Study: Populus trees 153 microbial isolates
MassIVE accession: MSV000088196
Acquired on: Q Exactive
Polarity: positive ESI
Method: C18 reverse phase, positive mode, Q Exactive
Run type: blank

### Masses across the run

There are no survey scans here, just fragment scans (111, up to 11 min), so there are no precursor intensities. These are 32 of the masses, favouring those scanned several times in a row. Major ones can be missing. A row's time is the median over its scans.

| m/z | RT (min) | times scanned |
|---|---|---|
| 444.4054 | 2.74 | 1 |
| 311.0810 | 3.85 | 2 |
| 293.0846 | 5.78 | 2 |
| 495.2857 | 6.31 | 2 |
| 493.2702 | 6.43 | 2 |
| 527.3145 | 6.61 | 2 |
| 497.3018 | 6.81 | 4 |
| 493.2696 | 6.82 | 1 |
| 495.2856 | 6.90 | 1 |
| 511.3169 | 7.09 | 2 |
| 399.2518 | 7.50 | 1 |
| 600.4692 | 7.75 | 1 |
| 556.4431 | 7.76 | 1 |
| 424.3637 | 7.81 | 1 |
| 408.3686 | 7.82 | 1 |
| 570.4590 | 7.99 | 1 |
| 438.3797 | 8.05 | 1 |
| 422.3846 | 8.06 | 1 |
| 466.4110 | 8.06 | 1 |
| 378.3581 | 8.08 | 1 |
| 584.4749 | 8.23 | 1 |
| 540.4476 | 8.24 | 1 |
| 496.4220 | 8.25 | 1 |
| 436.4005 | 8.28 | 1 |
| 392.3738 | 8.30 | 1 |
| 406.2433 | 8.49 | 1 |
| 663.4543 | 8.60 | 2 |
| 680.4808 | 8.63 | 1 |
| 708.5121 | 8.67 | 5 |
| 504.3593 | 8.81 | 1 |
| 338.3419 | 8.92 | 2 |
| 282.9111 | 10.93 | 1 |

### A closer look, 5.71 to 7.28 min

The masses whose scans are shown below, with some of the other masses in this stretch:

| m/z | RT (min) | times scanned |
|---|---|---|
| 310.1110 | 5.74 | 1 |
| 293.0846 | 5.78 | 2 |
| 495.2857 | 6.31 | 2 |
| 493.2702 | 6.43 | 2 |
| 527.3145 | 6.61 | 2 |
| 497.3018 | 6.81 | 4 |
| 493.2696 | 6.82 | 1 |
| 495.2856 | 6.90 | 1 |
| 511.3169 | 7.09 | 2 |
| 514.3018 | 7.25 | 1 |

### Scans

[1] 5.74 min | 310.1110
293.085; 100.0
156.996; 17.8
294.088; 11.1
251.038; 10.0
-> Tentatively 4-((4-Isopropoxyphenyl)sulfonyl)phenol, CC(C)Oc1ccc(S(=O)(=O)c2ccc(O)cc2)cc1 (C15H16O4S, [M+NH4]+). (p = 0.60). Class: Benzene and substituted derivatives.
Peaks: 156.996 C6H5O3S+ (loss of C9H15NO); 251.038 C12H11O4S+ (loss of C3H9N); 293.085 C15H17O4S+ (loss of NH3)
Structure candidates for C15H16O4S [M+NH4]+, most likely first: 4-((4-Isopropoxyphenyl)sulfonyl)phenol, CC(C)Oc1ccc(S(=O)(=O)c2ccc(O)cc2)cc1: 0.60; not listed: 0.40

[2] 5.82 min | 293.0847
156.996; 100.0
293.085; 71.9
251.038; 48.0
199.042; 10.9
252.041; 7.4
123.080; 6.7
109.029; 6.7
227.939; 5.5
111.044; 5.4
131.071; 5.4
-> Appears at about the same time as scan 1, and the two masses fit one molecule, C15H16O4S, as [M+NH4]+ there and [M+H]+ here. Likely 4-((4-Isopropoxyphenyl)sulfonyl)phenol, CC(C)Oc1ccc(S(=O)(=O)c2ccc(O)cc2)cc1 (C15H16O4S, [M+H]+). (p = 0.86). Class: Benzene and substituted derivatives.
Peaks: 109.029 C6H5O2+ (loss of C9H12O2S); 111.044 C6H7O2+ (loss of C9H10O2S); 131.071 C6H11O3+ (loss of C9H6OS); 156.996 C6H5O3S+ (loss of C9H12O); 199.042 C9H11O3S+ (loss of C6H6O); 251.038 C12H11O4S+ (loss of C3H6); 293.085 C15H17O4S+ precursor
Structure candidates for C15H16O4S [M+H]+, most likely first: 4-((4-Isopropoxyphenyl)sulfonyl)phenol, CC(C)Oc1ccc(S(=O)(=O)c2ccc(O)cc2)cc1: 0.86; not listed: 0.14

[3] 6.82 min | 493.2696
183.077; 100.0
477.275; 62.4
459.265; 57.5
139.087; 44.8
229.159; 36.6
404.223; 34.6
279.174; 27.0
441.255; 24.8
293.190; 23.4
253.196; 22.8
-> Ion formula probably C29H37N2O5+. (p = 0.84).
Peaks: 139.087 C7H11N2O+; 183.077 C8H11N2O3+; 229.159 C16H21O+; 253.196 C19H25+; 279.174 C20H23O+; 293.190 C21H25O+; 404.223 C26H30NO3+ (loss of C3H7NO2)

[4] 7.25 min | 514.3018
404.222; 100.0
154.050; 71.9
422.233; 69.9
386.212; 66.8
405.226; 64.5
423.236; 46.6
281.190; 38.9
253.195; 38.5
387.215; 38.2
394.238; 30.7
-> By mass alone: 154.050 C7H8NO3+.

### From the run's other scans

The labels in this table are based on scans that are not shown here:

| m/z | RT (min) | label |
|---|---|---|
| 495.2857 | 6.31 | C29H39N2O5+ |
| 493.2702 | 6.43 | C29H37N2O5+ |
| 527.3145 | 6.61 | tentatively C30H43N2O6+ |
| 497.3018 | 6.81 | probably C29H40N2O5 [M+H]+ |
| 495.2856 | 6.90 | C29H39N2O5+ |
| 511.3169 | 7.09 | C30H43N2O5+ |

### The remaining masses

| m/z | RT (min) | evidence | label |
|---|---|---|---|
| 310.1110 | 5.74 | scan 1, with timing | probably [M+NH4]+ of the molecule that gives 293.0846 (likely 4-((4-Isopropoxyphenyl)sulfonyl)phenol), usually a lab contaminant |
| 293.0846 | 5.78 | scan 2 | likely 4-((4-Isopropoxyphenyl)sulfonyl)phenol, C15H16O4S [M+H]+, usually a lab contaminant |
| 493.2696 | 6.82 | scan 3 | tentatively C29H37N2O5+ |
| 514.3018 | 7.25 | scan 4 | no label |

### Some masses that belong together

- At 5.78 min, 2 masses probably come from one molecule, likely 4-((4-Isopropoxyphenyl)sulfonyl)phenol (C15H16O4S), usually a lab contaminant: 293.0846 [M+H]+ and 310.1110 [M+NH4]+.